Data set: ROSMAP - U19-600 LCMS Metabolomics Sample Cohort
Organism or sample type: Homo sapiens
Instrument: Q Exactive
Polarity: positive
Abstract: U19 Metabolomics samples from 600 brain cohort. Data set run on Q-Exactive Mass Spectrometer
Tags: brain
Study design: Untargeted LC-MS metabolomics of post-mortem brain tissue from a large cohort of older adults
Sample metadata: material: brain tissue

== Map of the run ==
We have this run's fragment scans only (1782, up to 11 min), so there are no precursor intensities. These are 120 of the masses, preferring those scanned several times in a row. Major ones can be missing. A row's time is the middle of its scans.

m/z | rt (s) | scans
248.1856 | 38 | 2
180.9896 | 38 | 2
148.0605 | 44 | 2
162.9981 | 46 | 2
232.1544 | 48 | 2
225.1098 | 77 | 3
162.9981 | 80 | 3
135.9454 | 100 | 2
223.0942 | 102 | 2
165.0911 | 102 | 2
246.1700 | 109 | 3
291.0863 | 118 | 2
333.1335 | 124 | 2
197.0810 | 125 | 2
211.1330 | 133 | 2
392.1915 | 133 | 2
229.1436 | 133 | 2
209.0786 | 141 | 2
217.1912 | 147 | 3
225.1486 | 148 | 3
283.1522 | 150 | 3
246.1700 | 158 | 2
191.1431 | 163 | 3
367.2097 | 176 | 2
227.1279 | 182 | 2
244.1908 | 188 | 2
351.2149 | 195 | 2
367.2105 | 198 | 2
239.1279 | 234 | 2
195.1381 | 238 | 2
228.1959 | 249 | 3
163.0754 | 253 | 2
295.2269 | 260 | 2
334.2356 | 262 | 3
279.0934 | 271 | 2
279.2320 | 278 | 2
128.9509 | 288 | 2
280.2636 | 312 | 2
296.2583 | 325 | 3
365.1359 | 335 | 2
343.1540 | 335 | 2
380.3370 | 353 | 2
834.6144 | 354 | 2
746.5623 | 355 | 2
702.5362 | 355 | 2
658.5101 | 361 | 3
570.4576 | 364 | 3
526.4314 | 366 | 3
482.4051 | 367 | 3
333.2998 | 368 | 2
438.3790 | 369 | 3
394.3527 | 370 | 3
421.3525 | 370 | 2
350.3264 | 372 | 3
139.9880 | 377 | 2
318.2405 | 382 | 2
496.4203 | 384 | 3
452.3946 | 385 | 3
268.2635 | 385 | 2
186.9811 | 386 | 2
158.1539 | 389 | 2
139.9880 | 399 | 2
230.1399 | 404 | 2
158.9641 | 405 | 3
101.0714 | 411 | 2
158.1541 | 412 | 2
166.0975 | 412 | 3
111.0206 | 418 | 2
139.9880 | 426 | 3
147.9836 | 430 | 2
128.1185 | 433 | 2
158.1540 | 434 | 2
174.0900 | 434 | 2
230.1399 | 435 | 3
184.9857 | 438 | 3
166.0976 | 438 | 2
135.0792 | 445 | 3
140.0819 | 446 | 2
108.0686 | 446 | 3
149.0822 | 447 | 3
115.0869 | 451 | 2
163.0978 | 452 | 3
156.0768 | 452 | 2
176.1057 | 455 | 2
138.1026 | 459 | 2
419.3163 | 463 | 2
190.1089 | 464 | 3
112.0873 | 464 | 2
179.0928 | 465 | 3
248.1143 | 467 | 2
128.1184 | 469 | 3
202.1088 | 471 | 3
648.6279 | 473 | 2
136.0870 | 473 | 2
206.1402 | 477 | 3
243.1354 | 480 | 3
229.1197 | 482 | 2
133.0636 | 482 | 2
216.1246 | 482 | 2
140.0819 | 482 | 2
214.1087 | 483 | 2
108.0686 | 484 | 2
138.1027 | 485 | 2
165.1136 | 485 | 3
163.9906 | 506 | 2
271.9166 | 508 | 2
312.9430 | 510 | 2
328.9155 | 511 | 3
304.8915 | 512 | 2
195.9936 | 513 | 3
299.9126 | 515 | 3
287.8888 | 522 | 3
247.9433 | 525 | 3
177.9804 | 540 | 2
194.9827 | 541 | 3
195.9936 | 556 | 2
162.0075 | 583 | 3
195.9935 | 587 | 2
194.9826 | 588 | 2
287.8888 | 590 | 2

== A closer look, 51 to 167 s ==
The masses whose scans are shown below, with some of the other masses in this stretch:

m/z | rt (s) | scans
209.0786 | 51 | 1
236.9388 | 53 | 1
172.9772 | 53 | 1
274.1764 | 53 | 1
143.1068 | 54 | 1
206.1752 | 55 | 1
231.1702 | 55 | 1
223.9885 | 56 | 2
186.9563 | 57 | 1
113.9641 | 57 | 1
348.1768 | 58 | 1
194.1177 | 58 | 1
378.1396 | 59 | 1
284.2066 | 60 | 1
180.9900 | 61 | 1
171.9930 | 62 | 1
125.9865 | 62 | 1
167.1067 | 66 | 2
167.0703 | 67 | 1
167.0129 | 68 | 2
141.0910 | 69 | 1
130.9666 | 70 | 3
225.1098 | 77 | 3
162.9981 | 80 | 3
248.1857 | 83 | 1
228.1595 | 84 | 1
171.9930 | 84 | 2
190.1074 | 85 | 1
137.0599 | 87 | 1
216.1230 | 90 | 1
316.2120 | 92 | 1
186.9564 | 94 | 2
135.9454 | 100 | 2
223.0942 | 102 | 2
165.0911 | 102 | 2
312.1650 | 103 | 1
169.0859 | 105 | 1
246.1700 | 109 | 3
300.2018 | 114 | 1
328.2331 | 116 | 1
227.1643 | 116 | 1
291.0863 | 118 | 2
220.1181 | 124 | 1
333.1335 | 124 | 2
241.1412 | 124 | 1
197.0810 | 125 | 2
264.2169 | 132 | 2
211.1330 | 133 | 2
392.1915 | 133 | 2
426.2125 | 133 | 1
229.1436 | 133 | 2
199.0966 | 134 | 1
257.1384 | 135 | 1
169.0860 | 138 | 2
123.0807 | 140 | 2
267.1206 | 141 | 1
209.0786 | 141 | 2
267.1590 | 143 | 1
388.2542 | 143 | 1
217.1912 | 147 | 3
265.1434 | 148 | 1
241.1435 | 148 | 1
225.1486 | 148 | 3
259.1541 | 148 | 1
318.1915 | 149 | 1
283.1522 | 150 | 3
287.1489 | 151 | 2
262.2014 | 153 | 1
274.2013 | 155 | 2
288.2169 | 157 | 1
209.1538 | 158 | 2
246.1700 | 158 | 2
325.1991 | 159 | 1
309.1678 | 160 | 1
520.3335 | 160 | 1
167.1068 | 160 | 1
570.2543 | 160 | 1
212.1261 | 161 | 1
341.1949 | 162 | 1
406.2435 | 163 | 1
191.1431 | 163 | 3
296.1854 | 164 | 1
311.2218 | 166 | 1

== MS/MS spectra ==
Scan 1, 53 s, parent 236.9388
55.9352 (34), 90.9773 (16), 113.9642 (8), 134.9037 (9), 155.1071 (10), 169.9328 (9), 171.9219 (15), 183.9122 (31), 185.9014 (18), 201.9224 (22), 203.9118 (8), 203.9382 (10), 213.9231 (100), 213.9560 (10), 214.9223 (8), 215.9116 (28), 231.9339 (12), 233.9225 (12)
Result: Reads as inorganic or metal-containing ion.

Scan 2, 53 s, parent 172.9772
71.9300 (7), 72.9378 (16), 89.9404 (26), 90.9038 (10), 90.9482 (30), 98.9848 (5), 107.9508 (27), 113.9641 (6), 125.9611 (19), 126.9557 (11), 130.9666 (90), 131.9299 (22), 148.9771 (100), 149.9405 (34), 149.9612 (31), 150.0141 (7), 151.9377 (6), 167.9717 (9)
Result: Reads as inorganic or metal-containing ion.

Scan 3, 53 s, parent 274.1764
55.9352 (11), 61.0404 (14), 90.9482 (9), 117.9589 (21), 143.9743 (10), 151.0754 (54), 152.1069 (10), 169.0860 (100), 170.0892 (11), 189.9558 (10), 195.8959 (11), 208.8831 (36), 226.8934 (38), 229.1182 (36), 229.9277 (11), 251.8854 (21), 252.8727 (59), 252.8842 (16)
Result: Composition C12H24N3O4+; not identified further. A better scan would help confirm this. Some main peaks are unassigned, so the spectrum may be mixed.

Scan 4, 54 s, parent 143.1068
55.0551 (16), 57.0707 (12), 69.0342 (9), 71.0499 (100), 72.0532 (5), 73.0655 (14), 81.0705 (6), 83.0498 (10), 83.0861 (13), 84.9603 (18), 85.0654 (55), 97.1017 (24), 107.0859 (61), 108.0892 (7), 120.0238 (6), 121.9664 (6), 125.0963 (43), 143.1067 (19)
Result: C8H15O2+; most likely C8H14O2 as [M+H]+. No structure assigned.
Annotated peaks:
- 143.1067 = C8H15O2+ (precursor)
- 125.0963 = C8H13O+
- 107.0859 = C8H11+
- 97.1017 = C7H13+
- 85.0654 = C5H9O+
- 83.0861 = C6H11+
- 83.0498 = C5H7O+
- 81.0705 = C6H9+
- 73.0655 = C4H9O+
- 71.0499 = C4H7O+
- 69.0342 = C4H5O+
- 57.0707 = C4H9+
- 55.0551 = C4H7+

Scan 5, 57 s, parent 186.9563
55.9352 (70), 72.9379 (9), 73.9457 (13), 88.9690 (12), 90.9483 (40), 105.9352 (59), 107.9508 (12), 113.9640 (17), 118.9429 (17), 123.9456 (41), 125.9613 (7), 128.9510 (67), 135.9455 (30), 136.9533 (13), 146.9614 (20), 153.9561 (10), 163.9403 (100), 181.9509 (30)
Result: Reads as inorganic or metal-containing ion.

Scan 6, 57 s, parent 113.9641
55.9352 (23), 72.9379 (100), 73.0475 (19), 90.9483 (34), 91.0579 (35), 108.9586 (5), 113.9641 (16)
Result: Likely iron adduct ion: FeC2H4NO+.

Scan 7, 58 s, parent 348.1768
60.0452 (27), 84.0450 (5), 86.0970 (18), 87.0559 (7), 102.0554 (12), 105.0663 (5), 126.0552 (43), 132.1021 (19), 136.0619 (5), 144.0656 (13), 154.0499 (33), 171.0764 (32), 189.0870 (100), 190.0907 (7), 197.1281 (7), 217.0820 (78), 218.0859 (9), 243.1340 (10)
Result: C14H26N3O7+; most likely C14H25N3O7 as [M+H]+. No structure assigned.
Annotated peaks:
- 243.1340 = C11H19N2O4+
- 217.0820 = C8H13N2O5+
- 197.1281 = C10H17N2O2+
- 189.0870 = C7H13N2O4+
- 171.0764 = C7H11N2O3+
- 154.0499 = C7H8NO3+
- 144.0656 = C6H10NO3+
- 136.0619 = C4H10NO4+
- 132.1021 = C6H14NO2+
- 126.0552 = C6H8NO2+
- 105.0663 = C3H9N2O2+
- 102.0554 = C4H8NO2+
- 87.0559 = C3H7N2O+
- 86.0970 = C5H12N+
- 84.0450 = C4H6NO+
- 60.0452 = C2H6NO+
Chance of each structure for C14H25N3O7 [M+H]+:
- 24% Ser-Glu-Leu, CC(C)CC(NC(=O)C(CCC(=O)O)NC(=O)C(N)CO)C(=O)O
- 7% Ser-Glu-Ile, CCC(C)C(NC(=O)C(CCC(=O)O)NC(=O)C(N)CO)C(=O)O
- 69% other

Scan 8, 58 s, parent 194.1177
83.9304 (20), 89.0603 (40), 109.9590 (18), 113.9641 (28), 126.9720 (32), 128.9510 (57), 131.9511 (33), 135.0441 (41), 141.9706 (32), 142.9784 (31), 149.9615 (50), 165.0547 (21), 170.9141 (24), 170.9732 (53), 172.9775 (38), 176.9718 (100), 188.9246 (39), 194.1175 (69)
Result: Reads as inorganic or metal-containing ion.

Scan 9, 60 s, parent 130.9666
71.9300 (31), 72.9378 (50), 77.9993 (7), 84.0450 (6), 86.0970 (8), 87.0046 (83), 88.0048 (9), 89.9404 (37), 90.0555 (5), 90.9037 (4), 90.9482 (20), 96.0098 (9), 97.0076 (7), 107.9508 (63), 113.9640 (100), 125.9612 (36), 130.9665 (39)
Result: Likely iron adduct ion: FeC2H5NO2+.

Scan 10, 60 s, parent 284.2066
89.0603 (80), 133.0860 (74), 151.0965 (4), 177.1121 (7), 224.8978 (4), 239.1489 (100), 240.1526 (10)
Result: [M+NH4]+ of C12H26O6; best candidate, uncertain: 3,6,9,12,15-Pentaoxaheptadecan-1-ol, CCOCCOCCOCCOCCOCCO.
Annotated peaks:
- 239.1489 = C10H23O6+
- 151.0965 = C6H15O4+
- 133.0860 = C6H13O3+
- 89.0603 = C4H9O2+
Chance of each structure for C12H26O6 [M+NH4]+:
- 53% 3,6,9,12,15-Pentaoxaheptadecan-1-ol, CCOCCOCCOCCOCCOCCO
- 47% other

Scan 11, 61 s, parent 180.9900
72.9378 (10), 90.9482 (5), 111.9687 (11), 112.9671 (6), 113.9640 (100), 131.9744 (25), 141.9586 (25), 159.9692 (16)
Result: Reads as inorganic or metal-containing ion.

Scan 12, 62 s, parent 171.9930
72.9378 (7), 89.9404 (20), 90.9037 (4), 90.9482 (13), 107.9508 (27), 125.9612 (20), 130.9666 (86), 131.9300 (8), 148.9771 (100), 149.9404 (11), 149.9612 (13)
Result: Reads as inorganic or metal-containing ion.

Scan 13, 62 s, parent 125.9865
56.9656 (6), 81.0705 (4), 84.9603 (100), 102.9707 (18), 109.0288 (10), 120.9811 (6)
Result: Likely calcium adduct ion: CaC3H4NO2+.

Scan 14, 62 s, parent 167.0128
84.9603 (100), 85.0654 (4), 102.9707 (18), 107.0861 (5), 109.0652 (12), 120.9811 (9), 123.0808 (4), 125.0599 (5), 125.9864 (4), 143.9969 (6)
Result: Reads as inorganic or metal-containing ion.

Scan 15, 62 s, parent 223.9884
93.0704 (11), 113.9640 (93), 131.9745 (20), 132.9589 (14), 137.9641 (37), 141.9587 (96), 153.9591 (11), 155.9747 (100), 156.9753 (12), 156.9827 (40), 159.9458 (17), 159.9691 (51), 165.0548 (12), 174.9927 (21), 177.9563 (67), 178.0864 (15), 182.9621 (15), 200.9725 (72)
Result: Reads as inorganic or metal-containing ion.

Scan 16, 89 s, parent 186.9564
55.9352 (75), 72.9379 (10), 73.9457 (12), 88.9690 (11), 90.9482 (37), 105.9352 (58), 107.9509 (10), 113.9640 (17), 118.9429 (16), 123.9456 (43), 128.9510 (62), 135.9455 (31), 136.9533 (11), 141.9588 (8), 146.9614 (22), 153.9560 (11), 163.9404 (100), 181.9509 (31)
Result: Reads as inorganic or metal-containing ion.

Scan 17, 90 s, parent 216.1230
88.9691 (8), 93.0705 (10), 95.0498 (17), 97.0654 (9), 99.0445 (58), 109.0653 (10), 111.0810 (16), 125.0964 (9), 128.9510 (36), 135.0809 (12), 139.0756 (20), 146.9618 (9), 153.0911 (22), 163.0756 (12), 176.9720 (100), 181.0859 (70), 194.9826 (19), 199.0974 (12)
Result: C10H18NO4+; most likely C10H14O4 as [M+NH4]+. No structure assigned.
Annotated peaks:
- 199.0974 = C10H15O4+
- 181.0859 = C10H13O3+
- 163.0756 = C10H11O2+
- 153.0911 = C9H13O2+
- 139.0756 = C8H11O2+
- 135.0809 = C9H11O+
- 125.0964 = C8H13O+
- 111.0810 = C7H11O+
- 109.0653 = C7H9O+
- 99.0445 = C5H7O2+
- 97.0654 = C6H9O+
- 95.0498 = C6H7O+
- 93.0705 = C7H9+
Chance of each structure for C10H14O4 [M+NH4]+:
- 21% 1-(2-methyl-5-oxooxolan-2-yl)pentane-1,4-dione, CC(=O)CCC(=O)C1(C)CCC(=O)O1
- 79% other

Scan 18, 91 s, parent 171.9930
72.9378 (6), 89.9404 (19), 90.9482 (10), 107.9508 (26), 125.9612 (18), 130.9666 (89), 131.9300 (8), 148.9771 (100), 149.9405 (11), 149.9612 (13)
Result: Reads as inorganic or metal-containing ion.

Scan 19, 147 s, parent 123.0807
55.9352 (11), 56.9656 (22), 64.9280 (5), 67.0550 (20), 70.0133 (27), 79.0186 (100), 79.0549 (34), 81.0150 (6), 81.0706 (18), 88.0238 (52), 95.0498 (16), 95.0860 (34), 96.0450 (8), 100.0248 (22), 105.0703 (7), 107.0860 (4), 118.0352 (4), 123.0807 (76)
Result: C8H11O+; most likely C8H10O as [M+H]+. No structure assigned.
Annotated peaks:
- 123.0807 = C8H11O+ (precursor)
- 105.0703 = C8H9+
- 95.0860 = C7H11+
- 95.0498 = C6H7O+
- 81.0706 = C6H9+
- 79.0549 = C6H7+
- 79.0186 = C5H3O+
- 67.0550 = C5H7+

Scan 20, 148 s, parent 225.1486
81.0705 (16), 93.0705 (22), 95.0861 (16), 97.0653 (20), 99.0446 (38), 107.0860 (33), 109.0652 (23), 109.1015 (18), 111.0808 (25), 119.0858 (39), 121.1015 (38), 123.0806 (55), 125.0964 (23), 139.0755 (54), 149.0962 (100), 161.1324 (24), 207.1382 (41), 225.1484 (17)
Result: Composition C13H21O3+; not identified further.
Annotated peaks:
- 225.1484 = C13H21O3+ (precursor)
- 207.1382 = C13H19O2+
- 161.1324 = C12H17+
- 149.0962 = C10H13O+
- 139.0755 = C8H11O2+
- 125.0964 = C8H13O+
- 123.0806 = C8H11O+
- 121.1015 = C9H13+
- 119.0858 = C9H11+
- 111.0808 = C7H11O+
- 109.1015 = C8H13+
- 109.0652 = C7H9O+
- 107.0860 = C8H11+
- 99.0446 = C5H7O2+
- 97.0653 = C6H9O+
- 95.0861 = C7H11+
- 93.0705 = C7H9+
- 81.0705 = C6H9+

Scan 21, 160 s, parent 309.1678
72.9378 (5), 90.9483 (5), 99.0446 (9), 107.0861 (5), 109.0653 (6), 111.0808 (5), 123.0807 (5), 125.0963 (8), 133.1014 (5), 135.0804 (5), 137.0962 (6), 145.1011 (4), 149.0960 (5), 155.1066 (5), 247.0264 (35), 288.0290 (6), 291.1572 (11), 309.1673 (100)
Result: Precursor loses H2O to 291.1572. By mass alone: 137.0962 C9H13O+, 135.0804 C9H11O+, 133.1014 C10H13+, 125.0963 C8H13O+, 123.0807 C8H11O+, 111.0808 C7H11O+, 109.0653 C7H9O+, 107.0861 C8H11+, 99.0446 C5H7O2+.

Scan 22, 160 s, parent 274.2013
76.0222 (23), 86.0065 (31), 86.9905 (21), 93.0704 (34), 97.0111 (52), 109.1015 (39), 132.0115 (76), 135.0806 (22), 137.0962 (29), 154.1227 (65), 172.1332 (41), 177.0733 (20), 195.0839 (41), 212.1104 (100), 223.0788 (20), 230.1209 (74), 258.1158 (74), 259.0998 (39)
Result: Best ion formula, uncertain: C14H28NO4+. A better scan would help confirm this. Some main peaks are unassigned, so the spectrum may be mixed.

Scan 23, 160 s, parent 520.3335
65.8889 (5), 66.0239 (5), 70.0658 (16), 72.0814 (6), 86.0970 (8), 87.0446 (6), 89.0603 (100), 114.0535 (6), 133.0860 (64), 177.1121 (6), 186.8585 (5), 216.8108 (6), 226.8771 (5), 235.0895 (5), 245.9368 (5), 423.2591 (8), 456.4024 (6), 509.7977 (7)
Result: Likely undecaethylene glycol, OCCOCCOCCOCCOCCOCCOCCOCCOCCOCCOCCO (C22H46O12, [M+NH4]+). Class: Organooxygen compounds.
Annotated peaks:
- 423.2591 = C20H39O9+
- 177.1121 = C8H17O4+ (piece *CCOCCOCCOCCO)
- 133.0860 = C6H13O3+ (piece *CCOCCOCCO)
- 89.0603 = C4H9O2+ (piece *CCOCCO)
- 87.0446 = C4H7O2+
Chance of each structure for C22H46O12 [M+NH4]+:
- 77% undecaethylene glycol, OCCOCCOCCOCCOCCOCCOCCOCCOCCOCCOCCO
- 23% other

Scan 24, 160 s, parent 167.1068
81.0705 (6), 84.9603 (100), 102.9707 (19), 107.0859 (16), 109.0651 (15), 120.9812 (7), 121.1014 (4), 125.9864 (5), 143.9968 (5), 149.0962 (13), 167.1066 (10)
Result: C10H15O2+; most likely C10H14O2 as [M+H]+. No structure assigned. Some main peaks are unassigned, so the spectrum may be mixed.

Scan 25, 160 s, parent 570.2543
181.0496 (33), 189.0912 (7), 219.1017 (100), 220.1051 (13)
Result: Tentatively 5'-Methoxyisolariciresinol 3alpha-O-beta-glucopyranoside, COc1cc2c(cc1O)C(c1cc(OC)c(O)c(OC)c1)C(COC1OC(CO)C(O)C(O)C1O)C(CO)C2 or a related isomer (C27H36O12, [M+NH4]+).
Annotated peaks:
- 219.1017 = C13H15O3+
- 189.0912 = C12H13O2+
- 181.0496 = C9H9O4+
Chance of each structure for C27H36O12 [M+NH4]+:
- 17% 5'-Methoxyisolariciresinol 3alpha-O-beta-glucopyranoside, COc1cc2c(cc1O)C(c1cc(OC)c(O)c(OC)c1)C(COC1OC(CO)C(O)C(O)C1O)C(CO)C2
- 13% Lyoniside, COc1cc(C2c3c(cc(OC)c(O)c3OC)CC(CO)C2COC2OCC(O)C(O)C2O)cc(OC)c1O
- 70% other

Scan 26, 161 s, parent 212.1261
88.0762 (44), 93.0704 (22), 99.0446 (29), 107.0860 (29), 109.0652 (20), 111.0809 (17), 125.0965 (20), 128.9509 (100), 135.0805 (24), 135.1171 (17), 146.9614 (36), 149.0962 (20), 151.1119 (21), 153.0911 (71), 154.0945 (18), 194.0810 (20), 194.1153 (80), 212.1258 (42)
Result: Precursor loses H2O to 194.1153. By mass alone: 135.0805 C9H11O+, 88.0762 C4H10NO+.

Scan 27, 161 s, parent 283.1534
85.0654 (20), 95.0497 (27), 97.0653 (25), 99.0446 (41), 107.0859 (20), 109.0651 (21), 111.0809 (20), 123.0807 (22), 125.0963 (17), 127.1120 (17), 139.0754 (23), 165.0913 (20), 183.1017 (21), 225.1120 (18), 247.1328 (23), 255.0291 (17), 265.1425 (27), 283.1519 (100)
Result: Precursor loses H2O to 265.1425, 2 H2O to 247.1328. By mass alone: 127.1120 C8H15O+, 125.0963 C8H13O+, 123.0807 C8H11O+, 111.0809 C7H11O+, 109.0651 C7H9O+, 107.0859 C8H11+, 99.0446 C5H7O2+, 97.0653 C6H9O+, 95.0497 C6H7O+, 85.0654 C5H9O+.

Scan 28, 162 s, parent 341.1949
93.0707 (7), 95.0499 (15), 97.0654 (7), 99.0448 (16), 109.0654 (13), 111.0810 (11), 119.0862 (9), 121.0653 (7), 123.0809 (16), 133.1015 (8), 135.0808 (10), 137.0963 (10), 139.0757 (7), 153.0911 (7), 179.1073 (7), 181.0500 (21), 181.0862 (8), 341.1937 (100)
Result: By mass alone: 139.0757 C8H11O2+, 137.0963 C9H13O+, 135.0808 C9H11O+, 133.1015 C10H13+, 123.0809 C8H11O+, 121.0653 C8H9O+, 119.0862 C9H11+, 111.0810 C7H11O+, 109.0654 C7H9O+, 99.0448 C5H7O2+, 97.0654 C6H9O+, 95.0499 C6H7O+.

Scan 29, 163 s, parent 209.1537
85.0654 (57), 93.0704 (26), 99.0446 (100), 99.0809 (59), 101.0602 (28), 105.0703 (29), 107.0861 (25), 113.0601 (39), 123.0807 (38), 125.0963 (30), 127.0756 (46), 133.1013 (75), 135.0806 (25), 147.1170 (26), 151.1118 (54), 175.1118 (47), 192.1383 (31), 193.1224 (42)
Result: Composition C13H21O2+; not identified further.
Annotated peaks:
- 193.1224 = C12H17O2+
- 175.1118 = C12H15O+
- 151.1118 = C10H15O+
- 147.1170 = C11H15+
- 135.0806 = C9H11O+
- 133.1013 = C10H13+
- 127.0756 = C7H11O2+
- 125.0963 = C8H13O+
- 123.0807 = C8H11O+
- 113.0601 = C6H9O2+
- 107.0861 = C8H11+
- 105.0703 = C8H9+
- 101.0602 = C5H9O2+
- 99.0809 = C6H11O+
- 99.0446 = C5H7O2+
- 93.0704 = C7H9+
- 85.0654 = C5H9O+

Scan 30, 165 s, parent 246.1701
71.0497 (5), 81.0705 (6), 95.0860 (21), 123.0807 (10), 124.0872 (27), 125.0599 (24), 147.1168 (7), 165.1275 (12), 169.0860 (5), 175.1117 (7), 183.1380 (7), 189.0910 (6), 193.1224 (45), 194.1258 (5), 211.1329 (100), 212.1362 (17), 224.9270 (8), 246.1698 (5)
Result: C12H24NO4+; most likely C12H20O4 as [M+NH4]+. No structure assigned.
Annotated peaks:
- 246.1698 = C12H24NO4+ (precursor)
- 211.1329 = C12H19O3+
- 193.1224 = C12H17O2+
- 183.1380 = C11H19O2+
- 175.1117 = C12H15O+
- 169.0860 = C9H13O3+
- 165.1275 = C11H17O+
- 147.1168 = C11H15+
- 125.0599 = C7H9O2+
- 123.0807 = C8H11O+
- 95.0860 = C7H11+
- 81.0705 = C6H9+
- 71.0497 = C4H7O+

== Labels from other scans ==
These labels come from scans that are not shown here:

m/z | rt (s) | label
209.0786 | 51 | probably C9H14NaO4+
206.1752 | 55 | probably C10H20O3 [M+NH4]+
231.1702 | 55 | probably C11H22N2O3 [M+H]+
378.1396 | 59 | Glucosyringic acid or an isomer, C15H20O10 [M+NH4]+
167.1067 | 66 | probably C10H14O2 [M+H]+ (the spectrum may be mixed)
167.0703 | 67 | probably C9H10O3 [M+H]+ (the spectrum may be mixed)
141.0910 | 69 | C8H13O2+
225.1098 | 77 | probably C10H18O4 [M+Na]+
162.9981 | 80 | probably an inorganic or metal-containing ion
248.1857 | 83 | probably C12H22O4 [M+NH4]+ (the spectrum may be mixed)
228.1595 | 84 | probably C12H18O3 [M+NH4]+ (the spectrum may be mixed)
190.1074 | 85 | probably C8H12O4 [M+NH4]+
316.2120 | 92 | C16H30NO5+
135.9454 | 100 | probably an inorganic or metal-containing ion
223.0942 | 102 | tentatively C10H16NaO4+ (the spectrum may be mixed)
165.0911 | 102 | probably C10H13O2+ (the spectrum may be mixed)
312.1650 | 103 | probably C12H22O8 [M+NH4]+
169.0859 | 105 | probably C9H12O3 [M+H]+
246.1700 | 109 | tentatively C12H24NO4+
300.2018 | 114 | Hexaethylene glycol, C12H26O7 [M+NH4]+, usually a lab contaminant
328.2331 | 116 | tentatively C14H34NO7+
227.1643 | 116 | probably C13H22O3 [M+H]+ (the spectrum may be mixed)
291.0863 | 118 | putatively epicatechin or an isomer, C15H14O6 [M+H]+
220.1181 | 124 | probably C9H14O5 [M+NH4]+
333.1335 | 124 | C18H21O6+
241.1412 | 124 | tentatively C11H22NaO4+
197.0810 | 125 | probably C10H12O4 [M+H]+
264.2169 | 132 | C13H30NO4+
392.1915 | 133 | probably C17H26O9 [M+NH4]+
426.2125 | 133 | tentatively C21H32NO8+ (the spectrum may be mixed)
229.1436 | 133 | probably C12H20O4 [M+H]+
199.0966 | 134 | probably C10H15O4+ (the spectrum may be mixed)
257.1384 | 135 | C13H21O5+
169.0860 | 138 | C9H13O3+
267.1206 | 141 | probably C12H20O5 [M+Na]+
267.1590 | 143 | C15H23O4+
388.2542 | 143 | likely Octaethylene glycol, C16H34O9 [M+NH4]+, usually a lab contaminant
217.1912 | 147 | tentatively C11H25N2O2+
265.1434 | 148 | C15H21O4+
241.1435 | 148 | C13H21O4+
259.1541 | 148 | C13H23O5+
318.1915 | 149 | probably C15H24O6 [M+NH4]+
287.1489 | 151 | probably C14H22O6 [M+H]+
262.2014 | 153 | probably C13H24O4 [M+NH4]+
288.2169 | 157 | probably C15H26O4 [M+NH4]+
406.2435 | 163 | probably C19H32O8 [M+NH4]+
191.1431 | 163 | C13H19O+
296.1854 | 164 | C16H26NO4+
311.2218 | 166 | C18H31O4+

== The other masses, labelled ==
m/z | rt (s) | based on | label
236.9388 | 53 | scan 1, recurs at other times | probably an inorganic or metal-containing ion (perhaps background, or a peak's tail)
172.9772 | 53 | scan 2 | probably an inorganic or metal-containing ion
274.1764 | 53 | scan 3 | probably C12H24N3O4+ (the spectrum may be mixed)
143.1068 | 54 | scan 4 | probably C8H14O2 [M+H]+
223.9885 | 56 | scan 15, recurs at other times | probably an inorganic or metal-containing ion (perhaps background, or a peak's tail)
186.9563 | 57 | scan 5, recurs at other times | probably an inorganic or metal-containing ion (perhaps background, or a peak's tail)
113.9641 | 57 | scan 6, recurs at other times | probably an iron adduct ion (perhaps background, or a peak's tail)
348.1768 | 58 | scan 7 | probably C14H25N3O7 [M+H]+
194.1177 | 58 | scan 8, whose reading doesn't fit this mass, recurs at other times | unknown (perhaps background, or a peak's tail)
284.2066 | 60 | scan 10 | tentatively 3,6,9,12,15-Pentaoxaheptadecan-1-ol, C12H26O6 [M+NH4]+, usually a lab contaminant
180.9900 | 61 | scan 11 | probably an inorganic or metal-containing ion
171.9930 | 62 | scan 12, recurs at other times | probably an inorganic or metal-containing ion (perhaps background, or a peak's tail)
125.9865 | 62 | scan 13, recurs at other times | probably a calcium adduct ion (perhaps background, or a peak's tail)
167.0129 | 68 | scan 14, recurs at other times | probably an inorganic or metal-containing ion (perhaps background, or a peak's tail)
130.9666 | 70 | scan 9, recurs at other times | probably an iron adduct ion (perhaps background, or a peak's tail)
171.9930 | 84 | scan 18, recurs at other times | probably an inorganic or metal-containing ion (perhaps background, or a peak's tail)
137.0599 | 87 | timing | probably [M+H-2H2O]+ of the molecule that gives 190.1074 (C8H12O4)
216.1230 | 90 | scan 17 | probably C10H14O4 [M+NH4]+
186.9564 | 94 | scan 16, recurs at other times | probably an inorganic or metal-containing ion (perhaps background, or a peak's tail)
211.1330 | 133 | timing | probably [M+H-H2O]+ of the molecule that gives 229.1436 (C12H20O4)
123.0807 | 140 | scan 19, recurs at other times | probably C8H10O [M+H]+ (perhaps background, or a peak's tail)
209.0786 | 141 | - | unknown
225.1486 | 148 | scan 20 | C13H21O3+
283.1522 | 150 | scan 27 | unknown
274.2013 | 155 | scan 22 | tentatively C14H28NO4+ (the spectrum may be mixed)
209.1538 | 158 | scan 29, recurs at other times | C13H21O2+ (perhaps background, or a peak's tail)
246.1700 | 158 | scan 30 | probably C12H20O4 [M+NH4]+
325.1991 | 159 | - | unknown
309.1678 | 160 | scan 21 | unknown
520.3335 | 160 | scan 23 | likely undecaethylene glycol, C22H46O12 [M+NH4]+, usually a lab contaminant
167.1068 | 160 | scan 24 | probably C10H14O2 [M+H]+ (the spectrum may be mixed)
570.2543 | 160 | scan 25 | tentatively 5'-Methoxyisolariciresinol 3alpha-O-beta-glucopyranoside or an isomer, C27H36O12 [M+NH4]+
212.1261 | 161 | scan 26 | unknown
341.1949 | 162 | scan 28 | unknown

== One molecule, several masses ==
- At 85 s, 2 masses probably come from one molecule, C8H12O4: 190.1074 [M+NH4]+ and 137.0599 [M+H-2H2O]+.
- At 133 s, 2 masses probably come from one molecule, C12H20O4: 229.1436 [M+H]+ and 211.1330 [M+H-H2O]+.